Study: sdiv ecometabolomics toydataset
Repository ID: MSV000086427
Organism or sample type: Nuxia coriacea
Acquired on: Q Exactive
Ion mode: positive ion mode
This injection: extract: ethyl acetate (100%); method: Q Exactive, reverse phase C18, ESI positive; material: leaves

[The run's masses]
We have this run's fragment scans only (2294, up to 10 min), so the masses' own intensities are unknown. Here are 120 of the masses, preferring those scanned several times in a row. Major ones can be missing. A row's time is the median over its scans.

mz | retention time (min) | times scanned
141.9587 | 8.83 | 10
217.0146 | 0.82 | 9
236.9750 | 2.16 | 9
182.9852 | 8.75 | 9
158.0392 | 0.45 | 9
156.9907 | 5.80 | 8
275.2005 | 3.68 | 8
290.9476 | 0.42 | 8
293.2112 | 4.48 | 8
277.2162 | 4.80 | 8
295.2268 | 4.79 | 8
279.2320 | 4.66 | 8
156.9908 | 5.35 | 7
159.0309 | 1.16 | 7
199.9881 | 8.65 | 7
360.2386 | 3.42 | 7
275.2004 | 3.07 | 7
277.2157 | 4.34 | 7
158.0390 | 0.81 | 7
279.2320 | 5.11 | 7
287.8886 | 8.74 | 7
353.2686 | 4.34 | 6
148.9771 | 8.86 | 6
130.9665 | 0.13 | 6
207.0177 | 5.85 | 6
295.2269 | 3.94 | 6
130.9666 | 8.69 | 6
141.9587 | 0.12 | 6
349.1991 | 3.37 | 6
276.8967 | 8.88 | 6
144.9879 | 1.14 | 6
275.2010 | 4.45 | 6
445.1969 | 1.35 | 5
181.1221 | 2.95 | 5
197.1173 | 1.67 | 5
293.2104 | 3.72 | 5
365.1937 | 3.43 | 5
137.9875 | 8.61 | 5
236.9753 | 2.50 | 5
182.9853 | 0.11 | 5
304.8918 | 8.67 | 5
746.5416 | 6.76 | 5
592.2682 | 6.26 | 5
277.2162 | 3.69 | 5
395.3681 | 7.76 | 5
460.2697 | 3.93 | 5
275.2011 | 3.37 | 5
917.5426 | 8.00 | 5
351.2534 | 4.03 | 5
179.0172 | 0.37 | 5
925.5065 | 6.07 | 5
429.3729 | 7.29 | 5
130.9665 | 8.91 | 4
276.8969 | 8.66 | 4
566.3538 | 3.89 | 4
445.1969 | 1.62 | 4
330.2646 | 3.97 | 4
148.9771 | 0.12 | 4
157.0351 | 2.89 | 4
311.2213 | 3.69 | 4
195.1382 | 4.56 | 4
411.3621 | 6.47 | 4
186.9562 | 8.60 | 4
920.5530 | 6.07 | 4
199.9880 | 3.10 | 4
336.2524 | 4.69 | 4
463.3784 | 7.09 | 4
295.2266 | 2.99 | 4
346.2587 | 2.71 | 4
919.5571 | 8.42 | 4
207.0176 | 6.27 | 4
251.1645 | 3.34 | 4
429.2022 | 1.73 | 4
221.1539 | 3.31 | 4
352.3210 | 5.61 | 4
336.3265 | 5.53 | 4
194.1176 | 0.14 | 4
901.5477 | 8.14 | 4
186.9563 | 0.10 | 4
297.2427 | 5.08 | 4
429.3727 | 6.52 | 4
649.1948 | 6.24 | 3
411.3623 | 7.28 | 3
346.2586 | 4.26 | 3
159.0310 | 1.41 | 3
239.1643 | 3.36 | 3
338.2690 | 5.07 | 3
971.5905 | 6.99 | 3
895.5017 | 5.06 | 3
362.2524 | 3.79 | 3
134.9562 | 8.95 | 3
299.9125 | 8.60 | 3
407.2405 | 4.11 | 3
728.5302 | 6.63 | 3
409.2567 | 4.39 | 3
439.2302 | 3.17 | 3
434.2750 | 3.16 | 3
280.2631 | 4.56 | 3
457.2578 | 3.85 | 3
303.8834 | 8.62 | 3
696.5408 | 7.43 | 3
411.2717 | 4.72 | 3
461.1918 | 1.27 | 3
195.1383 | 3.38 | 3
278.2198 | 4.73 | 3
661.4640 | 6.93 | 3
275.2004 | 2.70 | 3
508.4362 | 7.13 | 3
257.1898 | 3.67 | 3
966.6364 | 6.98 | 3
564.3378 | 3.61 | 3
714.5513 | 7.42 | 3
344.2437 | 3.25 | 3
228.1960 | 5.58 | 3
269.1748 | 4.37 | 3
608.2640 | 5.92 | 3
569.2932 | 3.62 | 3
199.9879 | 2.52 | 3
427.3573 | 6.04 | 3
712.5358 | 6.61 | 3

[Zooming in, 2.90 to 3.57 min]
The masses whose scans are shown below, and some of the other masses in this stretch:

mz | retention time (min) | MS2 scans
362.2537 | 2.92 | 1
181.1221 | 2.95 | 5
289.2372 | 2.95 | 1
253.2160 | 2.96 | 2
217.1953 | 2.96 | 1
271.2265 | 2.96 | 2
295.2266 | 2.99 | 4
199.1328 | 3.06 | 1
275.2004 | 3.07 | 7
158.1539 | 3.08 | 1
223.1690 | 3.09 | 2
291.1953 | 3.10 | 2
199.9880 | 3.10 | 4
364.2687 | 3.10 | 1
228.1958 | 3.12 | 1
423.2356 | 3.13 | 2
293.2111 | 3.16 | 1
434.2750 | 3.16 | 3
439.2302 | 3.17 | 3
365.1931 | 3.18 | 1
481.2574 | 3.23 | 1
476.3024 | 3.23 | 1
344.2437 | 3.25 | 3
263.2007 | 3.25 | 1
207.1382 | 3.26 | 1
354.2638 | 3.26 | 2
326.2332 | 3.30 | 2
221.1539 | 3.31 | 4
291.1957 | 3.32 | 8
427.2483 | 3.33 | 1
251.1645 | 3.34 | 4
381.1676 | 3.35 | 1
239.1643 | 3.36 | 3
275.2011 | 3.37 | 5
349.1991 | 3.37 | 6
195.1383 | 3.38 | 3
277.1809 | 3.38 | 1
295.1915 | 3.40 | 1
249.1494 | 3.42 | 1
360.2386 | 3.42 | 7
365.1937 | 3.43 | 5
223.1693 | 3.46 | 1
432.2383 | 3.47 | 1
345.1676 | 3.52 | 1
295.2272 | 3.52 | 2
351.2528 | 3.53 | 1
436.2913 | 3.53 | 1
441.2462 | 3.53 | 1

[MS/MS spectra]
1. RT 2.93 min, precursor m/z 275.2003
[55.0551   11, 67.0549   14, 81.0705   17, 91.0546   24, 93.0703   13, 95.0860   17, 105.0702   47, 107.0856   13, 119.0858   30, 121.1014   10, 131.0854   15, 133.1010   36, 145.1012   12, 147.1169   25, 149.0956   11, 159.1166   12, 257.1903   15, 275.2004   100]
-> Composition C18H27O2+; not identified further. Confidence 1.00. Likely class: Fatty Acyls.
Annotated peaks: m/z 55.0551 C4H7+ | m/z 67.0549 C5H7+ | m/z 81.0705 C6H9+ (loss of C12H18O2) | m/z 91.0546 C7H7+ (loss of C11H20O2) | m/z 93.0703 C7H9+ (loss of C11H18O2) | m/z 95.0860 C7H11+ (loss of C11H16O2) | m/z 105.0702 C8H9+ (loss of C10H18O2) | m/z 107.0856 C8H11+ (loss of C10H16O2) | m/z 119.0858 C9H11+ (loss of C9H16O2) | m/z 121.1014 C9H13+ (loss of C9H14O2) | m/z 131.0854 C10H11+ (loss of C8H16O2) | m/z 133.1010 C10H13+ (loss of C8H14O2) | m/z 145.1012 C11H13+ (loss of C7H14O2) | m/z 147.1169 C11H15+ (loss of C7H12O2) | m/z 159.1166 C12H15+ (loss of C6H12O2) | m/z 257.1903 C18H25O+ (loss of H2O) | m/z 275.2004 precursor

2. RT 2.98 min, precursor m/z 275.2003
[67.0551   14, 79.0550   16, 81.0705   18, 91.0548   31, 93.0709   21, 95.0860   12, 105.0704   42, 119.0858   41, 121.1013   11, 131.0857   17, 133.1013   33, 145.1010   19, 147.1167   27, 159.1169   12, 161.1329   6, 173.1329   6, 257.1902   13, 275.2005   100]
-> Composition C18H27O2+; not identified further. Confidence 1.00. Likely class: Fatty Acyls.
Annotated peaks: m/z 67.0551 C5H7+ | m/z 79.0550 C6H7+ (loss of C12H20O2) | m/z 81.0705 C6H9+ (loss of C12H18O2) | m/z 91.0548 C7H7+ (loss of C11H20O2) | m/z 93.0709 C7H9+ (loss of C11H18O2) | m/z 95.0860 C7H11+ (loss of C11H16O2) | m/z 105.0704 C8H9+ (loss of C10H18O2) | m/z 119.0858 C9H11+ (loss of C9H16O2) | m/z 121.1013 C9H13+ (loss of C9H14O2) | m/z 131.0857 C10H11+ (loss of C8H16O2) | m/z 133.1013 C10H13+ (loss of C8H14O2) | m/z 145.1010 C11H13+ (loss of C7H14O2) | m/z 147.1167 C11H15+ (loss of C7H12O2) | m/z 159.1169 C12H15+ (loss of C6H12O2) | m/z 161.1329 C12H17+ (loss of C6H10O2) | m/z 173.1329 C13H17+ (loss of C5H10O2) | m/z 257.1902 C18H25O+ (loss of H2O) | m/z 275.2005 precursor

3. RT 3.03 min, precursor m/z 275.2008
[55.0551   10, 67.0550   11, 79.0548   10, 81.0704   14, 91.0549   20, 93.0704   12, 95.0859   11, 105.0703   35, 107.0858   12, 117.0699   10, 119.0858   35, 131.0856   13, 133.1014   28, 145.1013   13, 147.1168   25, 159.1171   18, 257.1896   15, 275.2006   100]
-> Composition C18H27O2+; not identified further. Confidence 1.00. Likely class: Fatty Acyls.
Annotated peaks: m/z 55.0551 C4H7+ | m/z 67.0550 C5H7+ | m/z 79.0548 C6H7+ (loss of C12H20O2) | m/z 81.0704 C6H9+ (loss of C12H18O2) | m/z 91.0549 C7H7+ (loss of C11H20O2) | m/z 93.0704 C7H9+ (loss of C11H18O2) | m/z 95.0859 C7H11+ (loss of C11H16O2) | m/z 105.0703 C8H9+ (loss of C10H18O2) | m/z 107.0858 C8H11+ (loss of C10H16O2) | m/z 117.0699 C9H9+ (loss of C9H18O2) | m/z 119.0858 C9H11+ (loss of C9H16O2) | m/z 131.0856 C10H11+ (loss of C8H16O2) | m/z 133.1014 C10H13+ (loss of C8H14O2) | m/z 145.1013 C11H13+ (loss of C7H14O2) | m/z 147.1168 C11H15+ (loss of C7H12O2) | m/z 159.1171 C12H15+ (loss of C6H12O2) | m/z 257.1896 C18H25O+ (loss of H2O) | m/z 275.2006 precursor

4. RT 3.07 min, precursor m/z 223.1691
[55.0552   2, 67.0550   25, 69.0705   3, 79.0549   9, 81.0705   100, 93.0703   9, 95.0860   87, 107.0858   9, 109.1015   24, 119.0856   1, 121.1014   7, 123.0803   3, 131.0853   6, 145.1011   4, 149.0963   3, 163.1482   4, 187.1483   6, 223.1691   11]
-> Composition C14H23O2+; not identified further. Confidence 1.00.
Annotated peaks: m/z 67.0550 C5H7+ (loss of C9H16O2) | m/z 79.0549 C6H7+ (loss of C8H16O2) | m/z 81.0705 C6H9+ (loss of C8H14O2) | m/z 93.0703 C7H9+ (loss of C7H14O2) | m/z 95.0860 C7H11+ (loss of C7H12O2) | m/z 107.0858 C8H11+ (loss of C6H12O2) | m/z 109.1015 C8H13+ (loss of C6H10O2) | m/z 121.1014 C9H13+ (loss of C5H10O2) | m/z 145.1011 C11H13+ | m/z 163.1482 C12H19+ (loss of C2H4O2) | m/z 187.1483 C14H19+ (loss of 2 H2O) | m/z 223.1691 precursor

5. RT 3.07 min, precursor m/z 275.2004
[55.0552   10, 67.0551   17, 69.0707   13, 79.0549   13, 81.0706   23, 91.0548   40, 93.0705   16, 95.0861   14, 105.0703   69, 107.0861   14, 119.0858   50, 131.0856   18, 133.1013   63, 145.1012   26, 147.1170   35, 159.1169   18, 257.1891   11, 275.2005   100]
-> Composition C18H27O2+; not identified further. Confidence 1.00. Likely class: Fatty Acyls.
Annotated peaks: m/z 55.0552 C4H7+ | m/z 67.0551 C5H7+ | m/z 69.0707 C5H9+ | m/z 79.0549 C6H7+ (loss of C12H20O2) | m/z 81.0706 C6H9+ (loss of C12H18O2) | m/z 91.0548 C7H7+ (loss of C11H20O2) | m/z 93.0705 C7H9+ (loss of C11H18O2) | m/z 95.0861 C7H11+ (loss of C11H16O2) | m/z 105.0703 C8H9+ (loss of C10H18O2) | m/z 107.0861 C8H11+ (loss of C10H16O2) | m/z 119.0858 C9H11+ (loss of C9H16O2) | m/z 131.0856 C10H11+ (loss of C8H16O2) | m/z 133.1013 C10H13+ (loss of C8H14O2) | m/z 145.1012 C11H13+ (loss of C7H14O2) | m/z 147.1170 C11H15+ (loss of C7H12O2) | m/z 159.1169 C12H15+ (loss of C6H12O2) | m/z 275.2005 precursor

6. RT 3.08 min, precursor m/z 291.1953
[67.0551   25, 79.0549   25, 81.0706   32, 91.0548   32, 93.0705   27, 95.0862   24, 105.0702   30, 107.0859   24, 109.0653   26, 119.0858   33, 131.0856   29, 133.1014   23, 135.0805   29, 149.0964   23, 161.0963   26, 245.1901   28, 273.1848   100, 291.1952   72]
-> Level 3: related to the [M+H-H2O]+ ion of Prostaglandin A1, CCCCCC(O)C=CC1C=CC(=O)C1CCCCCCC(=O)O, with -C2H4 (-28.0313 Da). Ion formula C18H27O3+. The scaffold is a hypothesis.
Annotated peaks: m/z 67.0551 C5H7+ | m/z 79.0549 C6H7+ | m/z 81.0706 C6H9+ | m/z 91.0548 C7H7+ | m/z 93.0705 C7H9+ (loss of C11H18O3) | m/z 95.0862 C7H11+ (loss of C11H16O3) | m/z 105.0702 C8H9+ (loss of C10H18O3) | m/z 107.0859 C8H11+ (loss of C10H16O3) | m/z 109.0653 C7H9O+ (loss of C11H18O2) | m/z 119.0858 C9H11+ (loss of C9H16O3) | m/z 131.0856 C10H11+ (loss of C8H16O3) | m/z 133.1014 C10H13+ (loss of C8H14O3) | m/z 135.0805 C9H11O+ (loss of C9H16O2) | m/z 161.0963 C11H13O+ (loss of C7H14O2) | m/z 245.1901 C17H25O+ (loss of CH2O2) | m/z 273.1848 C18H25O2+ (loss of H2O) | m/z 291.1952 precursor

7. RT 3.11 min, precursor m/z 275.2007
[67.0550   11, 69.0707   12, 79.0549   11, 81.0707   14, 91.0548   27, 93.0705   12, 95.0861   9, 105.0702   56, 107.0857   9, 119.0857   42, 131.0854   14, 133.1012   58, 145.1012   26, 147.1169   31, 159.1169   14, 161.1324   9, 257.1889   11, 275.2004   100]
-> Composition C18H27O2+; not identified further. Confidence 1.00. Likely class: Fatty Acyls.
Annotated peaks: m/z 67.0550 C5H7+ | m/z 69.0707 C5H9+ | m/z 79.0549 C6H7+ (loss of C12H20O2) | m/z 81.0707 C6H9+ (loss of C12H18O2) | m/z 91.0548 C7H7+ (loss of C11H20O2) | m/z 93.0705 C7H9+ (loss of C11H18O2) | m/z 95.0861 C7H11+ (loss of C11H16O2) | m/z 105.0702 C8H9+ (loss of C10H18O2) | m/z 107.0857 C8H11+ (loss of C10H16O2) | m/z 119.0857 C9H11+ (loss of C9H16O2) | m/z 131.0854 C10H11+ (loss of C8H16O2) | m/z 133.1012 C10H13+ (loss of C8H14O2) | m/z 145.1012 C11H13+ (loss of C7H14O2) | m/z 147.1169 C11H15+ (loss of C7H12O2) | m/z 159.1169 C12H15+ (loss of C6H12O2) | m/z 161.1324 C12H17+ (loss of C6H10O2) | m/z 275.2004 precursor

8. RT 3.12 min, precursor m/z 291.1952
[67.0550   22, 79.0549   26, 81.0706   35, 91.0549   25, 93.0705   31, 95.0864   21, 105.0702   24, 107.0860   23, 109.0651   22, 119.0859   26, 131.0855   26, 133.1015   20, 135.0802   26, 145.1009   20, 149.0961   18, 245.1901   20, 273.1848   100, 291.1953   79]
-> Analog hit: Prostaglandin A1 | CCCCCC(O)C=CC1C=CC(=O)C1CCCCCCC(=O)O | [M+H-H2O]+ | delta -28.0313 | -C2H4. Ion formula C18H27O3+. The formula is firmer than the structure.
Annotated peaks: m/z 67.0550 C5H7+ | m/z 79.0549 C6H7+ | m/z 81.0706 C6H9+ | m/z 91.0549 C7H7+ | m/z 93.0705 C7H9+ (loss of C11H18O3) | m/z 95.0864 C7H11+ (loss of C11H16O3) | m/z 105.0702 C8H9+ (loss of C10H18O3) | m/z 107.0860 C8H11+ (loss of C10H16O3) | m/z 109.0651 C7H9O+ (loss of C11H18O2) | m/z 119.0859 C9H11+ (loss of C9H16O3) | m/z 131.0855 C10H11+ (loss of C8H16O3) | m/z 133.1015 C10H13+ (loss of C8H14O3) | m/z 135.0802 C9H11O+ (loss of C9H16O2) | m/z 145.1009 C11H13+ (loss of C7H14O3) | m/z 245.1901 C17H25O+ (loss of CH2O2) | m/z 273.1848 C18H25O2+ (loss of H2O) | m/z 291.1953 precursor

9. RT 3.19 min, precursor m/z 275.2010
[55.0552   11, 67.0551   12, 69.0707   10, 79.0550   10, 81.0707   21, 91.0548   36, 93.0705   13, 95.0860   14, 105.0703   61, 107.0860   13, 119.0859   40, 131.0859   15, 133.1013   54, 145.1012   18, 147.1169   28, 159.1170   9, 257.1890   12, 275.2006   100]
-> Composition C18H27O2+; not identified further. Confidence 1.00. Likely class: Fatty Acyls.
Annotated peaks: m/z 55.0552 C4H7+ | m/z 67.0551 C5H7+ | m/z 69.0707 C5H9+ | m/z 79.0550 C6H7+ (loss of C12H20O2) | m/z 81.0707 C6H9+ (loss of C12H18O2) | m/z 91.0548 C7H7+ (loss of C11H20O2) | m/z 93.0705 C7H9+ (loss of C11H18O2) | m/z 95.0860 C7H11+ (loss of C11H16O2) | m/z 105.0703 C8H9+ (loss of C10H18O2) | m/z 107.0860 C8H11+ (loss of C10H16O2) | m/z 119.0859 C9H11+ (loss of C9H16O2) | m/z 131.0859 C10H11+ (loss of C8H16O2) | m/z 133.1013 C10H13+ (loss of C8H14O2) | m/z 145.1012 C11H13+ (loss of C7H14O2) | m/z 147.1169 C11H15+ (loss of C7H12O2) | m/z 159.1170 C12H15+ (loss of C6H12O2) | m/z 275.2006 precursor

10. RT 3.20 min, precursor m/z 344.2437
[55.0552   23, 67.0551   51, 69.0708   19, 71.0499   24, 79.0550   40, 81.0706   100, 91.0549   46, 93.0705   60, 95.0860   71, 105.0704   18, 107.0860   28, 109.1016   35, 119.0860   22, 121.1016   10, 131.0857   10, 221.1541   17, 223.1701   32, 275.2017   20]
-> C18H34NO5+; most likely C18H30O5 as [M+NH4]+. No structure assigned. Confidence 0.95.
Annotated peaks: m/z 55.0552 C4H7+ | m/z 67.0551 C5H7+ | m/z 69.0708 C5H9+ | m/z 71.0499 C4H7O+ | m/z 79.0550 C6H7+ | m/z 81.0706 C6H9+ | m/z 91.0549 C7H7+ | m/z 93.0705 C7H9+ | m/z 95.0860 C7H11+ | m/z 105.0704 C8H9+ | m/z 107.0860 C8H11+ | m/z 109.1016 C8H13+ | m/z 119.0860 C9H11+ | m/z 121.1016 C9H13+ | m/z 131.0857 C10H11+ | m/z 223.1701 C14H23O2+ (loss of C4H11NO3)

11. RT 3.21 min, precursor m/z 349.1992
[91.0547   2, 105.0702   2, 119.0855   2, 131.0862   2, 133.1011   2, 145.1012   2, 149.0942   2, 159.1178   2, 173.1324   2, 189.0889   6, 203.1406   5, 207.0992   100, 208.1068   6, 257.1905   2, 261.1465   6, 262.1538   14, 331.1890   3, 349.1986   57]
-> C18H30NaO5+; most likely C18H30O5 as [M+Na]+. No structure assigned. Confidence 0.97.
Annotated peaks: m/z 189.0889 C10H14NaO2+ (loss of C8H16O3) | m/z 203.1406 C12H20NaO+ (loss of C6H10O4) | m/z 207.0992 C10H16NaO3+ (loss of C8H14O2) | m/z 261.1465 C14H22NaO3+ (loss of C4H8O2) | m/z 349.1986 precursor

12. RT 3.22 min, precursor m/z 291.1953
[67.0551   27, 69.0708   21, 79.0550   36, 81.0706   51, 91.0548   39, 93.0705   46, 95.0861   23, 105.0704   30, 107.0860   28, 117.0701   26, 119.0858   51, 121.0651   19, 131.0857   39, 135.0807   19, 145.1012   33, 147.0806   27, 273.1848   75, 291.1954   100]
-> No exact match. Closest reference: FA 18:3;O2 ([M+H-H2O]+ 293.2111), shifted by -2.0157 (-H2). Ion formula C18H27O3+. Treat the relationship as a lead only.
Annotated peaks: m/z 67.0551 C5H7+ | m/z 69.0708 C5H9+ | m/z 79.0550 C6H7+ | m/z 81.0706 C6H9+ | m/z 91.0548 C7H7+ | m/z 93.0705 C7H9+ (loss of C11H18O3) | m/z 95.0861 C7H11+ (loss of C11H16O3) | m/z 105.0704 C8H9+ (loss of C10H18O3) | m/z 107.0860 C8H11+ (loss of C10H16O3) | m/z 117.0701 C9H9+ (loss of C9H18O3) | m/z 119.0858 C9H11+ (loss of C9H16O3) | m/z 121.0651 C8H9O+ (loss of C10H18O2) | m/z 131.0857 C10H11+ (loss of C8H16O3) | m/z 135.0807 C9H11O+ (loss of C9H16O2) | m/z 145.1012 C11H13+ (loss of C7H14O3) | m/z 147.0806 C10H11O+ (loss of C8H16O2) | m/z 273.1848 C18H25O2+ (loss of H2O) | m/z 291.1954 precursor

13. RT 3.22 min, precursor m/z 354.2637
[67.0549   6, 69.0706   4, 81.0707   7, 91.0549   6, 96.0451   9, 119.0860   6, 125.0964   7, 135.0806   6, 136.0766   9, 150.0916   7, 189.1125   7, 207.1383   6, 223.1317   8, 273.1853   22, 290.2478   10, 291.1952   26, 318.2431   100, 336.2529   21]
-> C20H36NO4+; most likely C20H35NO4 as [M+H]+. No structure assigned. Confidence 0.71. Likely class: Fatty Acyls.
Annotated peaks: m/z 67.0549 C5H7+ | m/z 69.0706 C5H9+ | m/z 81.0707 C6H9+ | m/z 91.0549 C7H7+ | m/z 96.0451 C5H6NO+ | m/z 119.0860 C9H11+ | m/z 125.0964 C8H13O+ | m/z 135.0806 C9H11O+ | m/z 136.0766 C8H10NO+ | m/z 150.0916 C9H12NO+ | m/z 189.1125 C9H17O4+ (loss of C11H19N) | m/z 207.1383 C13H19O2+ (loss of C7H17NO2) | m/z 273.1853 C18H25O2+ | m/z 290.2478 C19H32NO+ (loss of CH2O2 + H2O) | m/z 291.1952 C18H27O3+ | m/z 318.2431 C20H32NO2+ (loss of 2 H2O) | m/z 336.2529 C20H34NO3+ (loss of H2O)
Chance of each structure for C20H35NO4 [M+H]+: CCCCCC(O)C=CC1CN(C)C(=O)C1CCCCCCC(=O)O 7% | CCCCCC(O)C=CC1CCC(=O)N1CCC(C)CCCC(=O)O 4% | CCCCCC(O)C=CC1CCC(=NO)C1CCCCCCC(=O)O 4% | not listed 85%

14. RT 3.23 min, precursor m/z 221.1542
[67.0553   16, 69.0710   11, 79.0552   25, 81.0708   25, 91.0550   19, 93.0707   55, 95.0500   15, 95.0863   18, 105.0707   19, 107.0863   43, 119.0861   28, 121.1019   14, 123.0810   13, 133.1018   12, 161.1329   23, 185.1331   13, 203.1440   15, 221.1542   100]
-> Composition C14H21O2+; not identified further. Confidence 1.00.
Annotated peaks: m/z 67.0553 C5H7+ (loss of C9H14O2) | m/z 69.0710 C5H9+ (loss of C9H12O2) | m/z 79.0552 C6H7+ (loss of C8H14O2) | m/z 81.0708 C6H9+ (loss of C8H12O2) | m/z 91.0550 C7H7+ (loss of C7H14O2) | m/z 93.0707 C7H9+ (loss of C7H12O2) | m/z 95.0500 C6H7O+ (loss of C8H14O) | m/z 95.0863 C7H11+ (loss of C7H10O2) | m/z 105.0707 C8H9+ (loss of C6H12O2) | m/z 107.0863 C8H11+ (loss of C6H10O2) | m/z 119.0861 C9H11+ (loss of C5H10O2) | m/z 121.1019 C9H13+ (loss of C5H8O2) | m/z 123.0810 C8H11O+ (loss of C6H10O) | m/z 133.1018 C10H13+ (loss of C4H8O2) | m/z 161.1329 C12H17+ (loss of C2H4O2) | m/z 185.1331 C14H17+ (loss of 2 H2O) | m/z 203.1440 C14H19O+ (loss of H2O) | m/z 221.1542 precursor

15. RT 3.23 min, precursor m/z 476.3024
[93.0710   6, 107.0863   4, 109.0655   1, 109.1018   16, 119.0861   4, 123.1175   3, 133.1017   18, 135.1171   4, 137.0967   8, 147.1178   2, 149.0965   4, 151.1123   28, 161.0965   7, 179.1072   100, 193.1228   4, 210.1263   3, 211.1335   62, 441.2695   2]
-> Ranked ion formulas (unconfirmed): C27H42NO6+, score 0.44. By mass alone: 133.1017 C10H13+, 109.1018 C8H13+, 93.0710 C7H9+.

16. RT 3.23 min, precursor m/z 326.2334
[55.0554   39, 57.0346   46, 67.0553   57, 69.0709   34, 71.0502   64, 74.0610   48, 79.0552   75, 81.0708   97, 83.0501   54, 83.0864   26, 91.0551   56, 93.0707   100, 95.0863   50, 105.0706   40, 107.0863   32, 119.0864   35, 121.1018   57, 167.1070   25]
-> Composition C18H32NO4+; not identified further. Confidence 1.00.
Annotated peaks: m/z 55.0554 C4H7+ | m/z 57.0346 C3H5O+ | m/z 67.0553 C5H7+ | m/z 69.0709 C5H9+ | m/z 71.0502 C4H7O+ | m/z 79.0552 C6H7+ | m/z 81.0708 C6H9+ | m/z 83.0501 C5H7O+ | m/z 83.0864 C6H11+ | m/z 91.0551 C7H7+ | m/z 93.0707 C7H9+ | m/z 95.0863 C7H11+ | m/z 105.0706 C8H9+ | m/z 107.0863 C8H11+ | m/z 119.0864 C9H11+ | m/z 121.1018 C9H13+ | m/z 167.1070 C10H15O2+ (loss of C8H17NO2)

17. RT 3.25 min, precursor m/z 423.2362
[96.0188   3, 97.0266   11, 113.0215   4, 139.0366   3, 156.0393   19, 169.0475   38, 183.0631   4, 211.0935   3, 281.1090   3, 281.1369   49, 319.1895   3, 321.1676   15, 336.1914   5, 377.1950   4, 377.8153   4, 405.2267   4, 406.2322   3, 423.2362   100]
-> C21H36NaO7+; most likely C21H36O7 as [M+Na]+. No structure assigned. Confidence 0.82.
Annotated peaks: m/z 97.0266 C3H6NaO2+ | m/z 113.0215 C3H6NaO3+ | m/z 139.0366 C5H8NaO3+ | m/z 169.0475 C6H10NaO4+ | m/z 183.0631 C7H12NaO4+ | m/z 281.1369 C13H22NaO5+ (loss of C8H14O2) | m/z 319.1895 C17H28NaO4+ (loss of C4H8O3) | m/z 321.1676 C16H26NaO5+ (loss of C5H10O2) | m/z 377.1950 C19H30NaO6+ (loss of C2H6O) | m/z 405.2267 C21H34NaO6+ (loss of H2O) | m/z 423.2362 precursor

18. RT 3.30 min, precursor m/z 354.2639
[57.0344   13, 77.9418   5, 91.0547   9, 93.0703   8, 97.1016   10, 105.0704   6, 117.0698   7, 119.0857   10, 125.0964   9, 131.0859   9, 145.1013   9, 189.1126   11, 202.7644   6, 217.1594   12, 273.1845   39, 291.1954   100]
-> Composition C20H36NO4+; not identified further. Confidence 0.92.
Annotated peaks: m/z 57.0344 C3H5O+ | m/z 91.0547 C7H7+ | m/z 93.0703 C7H9+ | m/z 97.1016 C7H13+ | m/z 105.0704 C8H9+ | m/z 117.0698 C9H9+ | m/z 119.0857 C9H11+ | m/z 125.0964 C8H13O+ | m/z 131.0859 C10H11+ | m/z 145.1013 C11H13+ | m/z 189.1126 C9H17O4+ (loss of C11H19N) | m/z 273.1845 C18H25O2+ | m/z 291.1954 C18H27O3+

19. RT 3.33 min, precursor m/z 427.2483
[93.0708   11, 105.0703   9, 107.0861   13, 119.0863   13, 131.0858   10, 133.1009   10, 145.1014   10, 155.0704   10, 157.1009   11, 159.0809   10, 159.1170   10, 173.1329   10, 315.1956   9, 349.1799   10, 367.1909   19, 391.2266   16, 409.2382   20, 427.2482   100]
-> Composition C26H35O5+; not identified further. Confidence 0.95.
Annotated peaks: m/z 93.0708 C7H9+ | m/z 105.0703 C8H9+ | m/z 107.0861 C8H11+ | m/z 119.0863 C9H11+ | m/z 131.0858 C10H11+ | m/z 133.1009 C10H13+ | m/z 145.1014 C11H13+ | m/z 155.0704 C8H11O3+ | m/z 157.1009 C12H13+ | m/z 159.0809 C11H11O+ | m/z 159.1170 C12H15+ | m/z 173.1329 C13H17+ | m/z 315.1956 C20H27O3+ (loss of C6H8O2) | m/z 349.1799 C23H25O3+ | m/z 367.1909 C23H27O4+ (loss of C3H8O) | m/z 391.2266 C26H31O3+ (loss of 2 H2O) | m/z 409.2382 C26H33O4+ (loss of H2O) | m/z 427.2482 precursor

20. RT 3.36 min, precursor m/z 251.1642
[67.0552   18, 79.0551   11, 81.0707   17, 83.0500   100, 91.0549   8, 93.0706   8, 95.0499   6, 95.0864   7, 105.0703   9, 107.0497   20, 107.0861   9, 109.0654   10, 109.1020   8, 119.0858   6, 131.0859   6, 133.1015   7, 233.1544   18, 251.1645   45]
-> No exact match. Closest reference: FA 18:4;O ([M+H]+ 293.2111), shifted by -42.0470 (-C3H6). Formula C15H22O3, [M+H]+. The formula is firmer than the structure.
Annotated peaks: m/z 67.0552 C5H7+ (loss of C10H16O3) | m/z 79.0551 C6H7+ (loss of C9H16O3) | m/z 81.0707 C6H9+ (loss of C9H14O3) | m/z 83.0500 C5H7O+ (loss of C10H16O2) | m/z 91.0549 C7H7+ (loss of C8H16O3) | m/z 93.0706 C7H9+ (loss of C8H14O3) | m/z 95.0499 C6H7O+ (loss of C9H16O2) | m/z 95.0864 C7H11+ (loss of C8H12O3) | m/z 105.0703 C8H9+ (loss of C7H14O3) | m/z 107.0497 C7H7O+ (loss of C8H16O2) | m/z 107.0861 C8H11+ (loss of C7H12O3) | m/z 109.0654 C7H9O+ (loss of C8H14O2) | m/z 109.1020 C8H13+ (loss of C7H10O3) | m/z 119.0858 C9H11+ (loss of C6H12O3) | m/z 131.0859 C10H11+ (loss of C5H12O3) | m/z 133.1015 C10H13+ (loss of C5H10O3) | m/z 233.1544 C15H21O2+ (loss of H2O) | m/z 251.1645 precursor

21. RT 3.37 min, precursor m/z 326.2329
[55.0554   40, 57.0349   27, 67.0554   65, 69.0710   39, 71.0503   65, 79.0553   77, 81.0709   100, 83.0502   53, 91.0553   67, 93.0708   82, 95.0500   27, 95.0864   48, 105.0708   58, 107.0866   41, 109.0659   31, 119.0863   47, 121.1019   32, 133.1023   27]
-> Composition C18H32NO4+; not identified further. Confidence 1.00.
Annotated peaks: m/z 55.0554 C4H7+ | m/z 67.0554 C5H7+ | m/z 69.0710 C5H9+ | m/z 71.0503 C4H7O+ | m/z 79.0553 C6H7+ | m/z 81.0709 C6H9+ | m/z 83.0502 C5H7O+ | m/z 91.0553 C7H7+ | m/z 93.0708 C7H9+ | m/z 95.0500 C6H7O+ | m/z 95.0864 C7H11+ | m/z 105.0708 C8H9+ | m/z 107.0866 C8H11+ | m/z 109.0659 C7H9O+ | m/z 119.0863 C9H11+ | m/z 121.1019 C9H13+ | m/z 133.1023 C10H13+ (loss of C8H19NO4)

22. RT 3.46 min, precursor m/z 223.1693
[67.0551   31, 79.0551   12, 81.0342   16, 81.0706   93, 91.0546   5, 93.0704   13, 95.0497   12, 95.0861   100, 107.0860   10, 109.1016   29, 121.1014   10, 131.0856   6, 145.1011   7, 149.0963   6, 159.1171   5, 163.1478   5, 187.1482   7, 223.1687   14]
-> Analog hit: FA 18:3 | [M+H]+ | delta -56.0626 | -C4H8. Formula C14H22O2, [M+H]+. Most simply C4H8 fewer (shorter chain), position undetermined. The formula is firmer than the structure.
Annotated peaks: m/z 67.0551 C5H7+ (loss of C9H16O2) | m/z 79.0551 C6H7+ (loss of C8H16O2) | m/z 81.0342 C5H5O+ (loss of C9H18O) | m/z 81.0706 C6H9+ (loss of C8H14O2) | m/z 91.0546 C7H7+ (loss of C7H16O2) | m/z 93.0704 C7H9+ (loss of C7H14O2) | m/z 95.0861 C7H11+ (loss of C7H12O2) | m/z 107.0860 C8H11+ (loss of C6H12O2) | m/z 109.1016 C8H13+ (loss of C6H10O2) | m/z 121.1014 C9H13+ (loss of C5H10O2) | m/z 145.1011 C11H13+ | m/z 149.0963 C10H13O+ (loss of C4H10O) | m/z 159.1171 C12H15+ | m/z 163.1478 C12H19+ (loss of C2H4O2) | m/z 187.1482 C14H19+ (loss of 2 H2O) | m/z 223.1687 precursor

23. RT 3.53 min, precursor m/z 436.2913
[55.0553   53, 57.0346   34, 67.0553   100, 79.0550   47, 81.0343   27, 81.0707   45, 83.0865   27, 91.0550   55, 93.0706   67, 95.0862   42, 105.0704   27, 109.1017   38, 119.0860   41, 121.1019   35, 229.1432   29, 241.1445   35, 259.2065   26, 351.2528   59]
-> C21H42NO8+; most likely C21H38O8 as [M+NH4]+. No structure assigned. This ion alone may not settle the call. Confidence 0.89.
Annotated peaks: m/z 55.0553 C4H7+ | m/z 57.0346 C3H5O+ | m/z 67.0553 C5H7+ | m/z 79.0550 C6H7+ | m/z 81.0343 C5H5O+ | m/z 81.0707 C6H9+ | m/z 83.0865 C6H11+ | m/z 91.0550 C7H7+ | m/z 93.0706 C7H9+ | m/z 95.0862 C7H11+ | m/z 105.0704 C8H9+ | m/z 109.1017 C8H13+ | m/z 119.0860 C9H11+ | m/z 121.1019 C9H13+ | m/z 229.1432 C12H21O4+ | m/z 259.2065 C18H27O+

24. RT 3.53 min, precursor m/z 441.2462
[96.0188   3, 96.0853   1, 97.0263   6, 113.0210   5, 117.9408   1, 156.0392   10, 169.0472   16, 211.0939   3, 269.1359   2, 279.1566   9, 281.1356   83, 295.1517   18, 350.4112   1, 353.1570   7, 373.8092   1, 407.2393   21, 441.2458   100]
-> Elutes with scan 23, and the two masses fit one molecule, C21H38O8, as [M+NH4]+ there and [M+Na]+ here. The ion is then C21H38NaO8+.
Annotated peaks: m/z 97.0263 C3H6NaO2+ | m/z 113.0210 C3H6NaO3+ | m/z 169.0472 C6H10NaO4+ | m/z 279.1566 C14H24NaO4+ (loss of C7H14O4) | m/z 281.1356 C13H22NaO5+ (loss of C8H16O3) | m/z 295.1517 C14H24NaO5+ (loss of C7H14O3) | m/z 353.1570 C16H26NaO7+ (loss of C5H12O) | m/z 441.2458 precursor

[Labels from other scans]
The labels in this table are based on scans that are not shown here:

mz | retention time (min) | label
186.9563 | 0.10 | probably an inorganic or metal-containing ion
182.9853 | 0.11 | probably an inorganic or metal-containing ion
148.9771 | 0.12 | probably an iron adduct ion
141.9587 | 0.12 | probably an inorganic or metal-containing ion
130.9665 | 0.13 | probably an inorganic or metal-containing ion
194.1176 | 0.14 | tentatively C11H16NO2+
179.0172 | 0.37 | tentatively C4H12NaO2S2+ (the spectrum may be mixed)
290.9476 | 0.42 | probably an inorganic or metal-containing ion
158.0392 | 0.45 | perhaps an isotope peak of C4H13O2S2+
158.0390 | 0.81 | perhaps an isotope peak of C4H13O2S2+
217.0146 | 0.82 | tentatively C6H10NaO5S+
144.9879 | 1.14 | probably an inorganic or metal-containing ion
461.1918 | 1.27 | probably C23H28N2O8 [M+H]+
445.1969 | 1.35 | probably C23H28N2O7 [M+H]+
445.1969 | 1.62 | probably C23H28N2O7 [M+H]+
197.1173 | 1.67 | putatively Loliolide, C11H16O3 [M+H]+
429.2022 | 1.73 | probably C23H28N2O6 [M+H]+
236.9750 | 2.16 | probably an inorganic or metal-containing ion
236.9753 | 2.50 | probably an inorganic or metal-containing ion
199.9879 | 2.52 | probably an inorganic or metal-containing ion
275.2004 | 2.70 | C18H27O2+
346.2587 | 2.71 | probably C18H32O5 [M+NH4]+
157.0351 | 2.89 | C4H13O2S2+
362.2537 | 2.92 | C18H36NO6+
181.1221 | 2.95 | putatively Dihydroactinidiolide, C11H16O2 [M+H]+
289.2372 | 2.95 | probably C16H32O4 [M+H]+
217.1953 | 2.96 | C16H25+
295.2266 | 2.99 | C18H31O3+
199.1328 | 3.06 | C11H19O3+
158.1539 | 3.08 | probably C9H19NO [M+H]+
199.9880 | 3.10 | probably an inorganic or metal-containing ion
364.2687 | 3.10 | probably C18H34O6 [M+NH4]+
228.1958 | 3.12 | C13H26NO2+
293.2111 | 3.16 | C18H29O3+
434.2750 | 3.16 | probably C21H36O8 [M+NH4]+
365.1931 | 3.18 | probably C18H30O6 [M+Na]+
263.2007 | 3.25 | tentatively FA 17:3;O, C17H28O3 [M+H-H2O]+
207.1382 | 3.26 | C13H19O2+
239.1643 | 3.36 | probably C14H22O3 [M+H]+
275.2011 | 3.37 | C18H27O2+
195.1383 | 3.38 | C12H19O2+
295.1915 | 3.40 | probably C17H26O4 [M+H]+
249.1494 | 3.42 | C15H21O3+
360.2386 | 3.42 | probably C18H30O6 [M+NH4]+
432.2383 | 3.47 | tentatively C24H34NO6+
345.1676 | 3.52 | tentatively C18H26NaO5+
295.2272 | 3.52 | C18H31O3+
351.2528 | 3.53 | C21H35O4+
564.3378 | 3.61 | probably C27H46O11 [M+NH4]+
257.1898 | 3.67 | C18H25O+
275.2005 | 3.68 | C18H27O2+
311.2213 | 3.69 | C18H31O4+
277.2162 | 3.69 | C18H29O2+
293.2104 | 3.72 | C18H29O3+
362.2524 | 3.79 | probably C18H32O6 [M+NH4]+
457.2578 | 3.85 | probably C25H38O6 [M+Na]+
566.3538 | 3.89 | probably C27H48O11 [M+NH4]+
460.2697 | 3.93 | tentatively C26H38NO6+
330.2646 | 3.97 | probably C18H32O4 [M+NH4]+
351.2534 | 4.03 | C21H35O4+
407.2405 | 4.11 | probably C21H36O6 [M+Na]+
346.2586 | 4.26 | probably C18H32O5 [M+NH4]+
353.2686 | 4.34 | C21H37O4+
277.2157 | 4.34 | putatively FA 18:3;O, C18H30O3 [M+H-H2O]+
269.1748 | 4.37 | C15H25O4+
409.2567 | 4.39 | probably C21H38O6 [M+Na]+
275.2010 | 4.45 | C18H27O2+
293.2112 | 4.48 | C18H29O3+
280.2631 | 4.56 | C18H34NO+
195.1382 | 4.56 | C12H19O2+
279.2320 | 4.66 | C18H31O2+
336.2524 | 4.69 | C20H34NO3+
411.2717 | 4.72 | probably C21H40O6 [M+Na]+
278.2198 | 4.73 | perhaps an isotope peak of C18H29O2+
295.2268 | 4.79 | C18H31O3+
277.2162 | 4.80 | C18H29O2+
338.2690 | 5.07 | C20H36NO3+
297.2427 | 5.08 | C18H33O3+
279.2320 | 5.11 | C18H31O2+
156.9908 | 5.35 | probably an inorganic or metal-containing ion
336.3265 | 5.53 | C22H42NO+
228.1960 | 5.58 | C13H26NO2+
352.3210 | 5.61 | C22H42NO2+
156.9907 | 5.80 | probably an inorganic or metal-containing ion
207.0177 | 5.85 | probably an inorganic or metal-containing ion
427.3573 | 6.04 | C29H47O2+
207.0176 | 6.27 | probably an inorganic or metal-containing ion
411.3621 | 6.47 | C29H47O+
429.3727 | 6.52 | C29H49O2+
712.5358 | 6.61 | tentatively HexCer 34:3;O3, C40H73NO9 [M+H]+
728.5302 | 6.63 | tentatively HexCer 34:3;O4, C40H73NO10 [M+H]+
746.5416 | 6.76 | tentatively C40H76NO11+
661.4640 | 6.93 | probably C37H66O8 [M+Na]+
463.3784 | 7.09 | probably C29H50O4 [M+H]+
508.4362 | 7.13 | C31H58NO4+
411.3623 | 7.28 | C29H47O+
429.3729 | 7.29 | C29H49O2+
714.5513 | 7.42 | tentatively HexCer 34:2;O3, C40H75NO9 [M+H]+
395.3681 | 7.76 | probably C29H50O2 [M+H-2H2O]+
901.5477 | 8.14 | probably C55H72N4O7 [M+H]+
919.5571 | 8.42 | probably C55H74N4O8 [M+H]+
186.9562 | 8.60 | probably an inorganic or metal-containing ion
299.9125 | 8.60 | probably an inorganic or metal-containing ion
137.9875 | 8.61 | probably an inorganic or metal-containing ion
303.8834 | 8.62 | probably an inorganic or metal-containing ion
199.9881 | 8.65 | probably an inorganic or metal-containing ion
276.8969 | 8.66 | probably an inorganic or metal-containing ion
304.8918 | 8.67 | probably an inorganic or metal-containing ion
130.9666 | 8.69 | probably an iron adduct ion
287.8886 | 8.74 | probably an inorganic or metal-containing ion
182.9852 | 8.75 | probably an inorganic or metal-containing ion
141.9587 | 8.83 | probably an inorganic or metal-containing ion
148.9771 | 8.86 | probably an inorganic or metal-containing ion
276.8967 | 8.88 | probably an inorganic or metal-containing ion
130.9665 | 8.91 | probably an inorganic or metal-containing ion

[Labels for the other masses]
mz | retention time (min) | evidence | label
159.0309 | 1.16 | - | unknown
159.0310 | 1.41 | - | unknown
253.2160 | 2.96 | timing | probably [M+H-2H2O]+ of the molecule that gives 289.2372 (C16H32O4)
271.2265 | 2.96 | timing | probably [M+H-H2O]+ of the molecule that gives 289.2372 (C16H32O4)
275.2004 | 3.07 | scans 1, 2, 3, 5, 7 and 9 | C18H27O2+
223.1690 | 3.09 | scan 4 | C14H23O2+
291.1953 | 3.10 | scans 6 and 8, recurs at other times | C18H27O3+ (perhaps background, or a peak's tail)
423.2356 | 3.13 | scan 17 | probably C21H36O7 [M+Na]+
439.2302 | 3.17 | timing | probably [M+Na]+ of the molecule that gives 434.2750 (C21H36O8)
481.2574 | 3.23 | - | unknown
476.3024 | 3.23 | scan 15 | unknown
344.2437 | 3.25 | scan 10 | probably C18H30O5 [M+NH4]+
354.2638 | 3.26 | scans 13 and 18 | probably C20H35NO4 [M+H]+
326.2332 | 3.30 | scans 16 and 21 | C18H32NO4+
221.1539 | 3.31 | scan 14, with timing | probably [M+H-H2O]+ of the molecule that gives 239.1643 (C14H22O3)
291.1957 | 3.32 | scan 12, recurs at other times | C18H27O3+ (perhaps background, or a peak's tail)
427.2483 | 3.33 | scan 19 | C26H35O5+
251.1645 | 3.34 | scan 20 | probably C15H22O3 [M+H]+
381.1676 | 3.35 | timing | probably [M+K]+ of the molecule that gives 360.2386 (C18H30O6)
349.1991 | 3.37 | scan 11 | probably C18H30O5 [M+Na]+
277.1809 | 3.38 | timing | probably [M+H-H2O]+ of the molecule that gives 295.1915 (C17H26O4)
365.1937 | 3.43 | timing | probably [M+Na]+ of the molecule that gives 360.2386 (C18H30O6)
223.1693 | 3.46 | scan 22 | probably C14H22O2 [M+H]+
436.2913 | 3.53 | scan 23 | probably C21H38O8 [M+NH4]+
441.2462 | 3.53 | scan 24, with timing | probably [M+Na]+ of the molecule that gives 436.2913 (C21H38O8)
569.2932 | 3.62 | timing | probably [M+Na]+ of the molecule that gives 564.3378 (C27H46O11)
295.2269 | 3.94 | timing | probably [M+H-H2O]+ of the molecule that gives 330.2646 (C18H32O4)
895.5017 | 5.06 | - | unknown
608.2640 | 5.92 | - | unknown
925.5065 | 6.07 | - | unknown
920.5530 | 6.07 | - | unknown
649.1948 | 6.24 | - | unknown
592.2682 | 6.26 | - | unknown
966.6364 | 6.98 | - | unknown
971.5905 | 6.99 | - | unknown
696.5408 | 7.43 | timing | probably [M+H-H2O]+ of the molecule that gives 714.5513 (tentatively HexCer 34:2;O3)
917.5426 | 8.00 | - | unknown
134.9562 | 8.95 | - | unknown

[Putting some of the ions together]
- At 2.95 min, 3 masses probably come from one molecule, C16H32O4: 289.2372 [M+H]+, 271.2265 [M+H-H2O]+ and 253.2160 [M+H-2H2O]+.
- At 3.16 min, 2 masses probably come from one molecule, C21H36O8: 434.2750 [M+NH4]+ and 439.2302 [M+Na]+.
- At 3.36 min, 2 masses probably come from one molecule, C14H22O3: 239.1643 [M+H]+ and 221.1539 [M+H-H2O]+.
- At 3.40 min, 2 masses probably come from one molecule, C17H26O4: 295.1915 [M+H]+ and 277.1809 [M+H-H2O]+.
- At 3.42 min, 3 masses probably come from one molecule, C18H30O6: 360.2386 [M+NH4]+, 365.1937 [M+Na]+ and 381.1676 [M+K]+.
- At 3.53 min, 2 masses probably come from one molecule, C21H38O8: 436.2913 [M+NH4]+ and 441.2462 [M+Na]+.
- At 3.61 min, 2 masses probably come from one molecule, C27H46O11: 564.3378 [M+NH4]+ and 569.2932 [M+Na]+.
- At 3.97 min, 2 masses probably come from one molecule, C18H32O4: 330.2646 [M+NH4]+ and 295.2269 [M+H-H2O]+.
- At 7.42 min, 2 masses probably come from one molecule, tentatively HexCer 34:2;O3 (C40H75NO9): 714.5513 [M+H]+ and 696.5408 [M+H-H2O]+.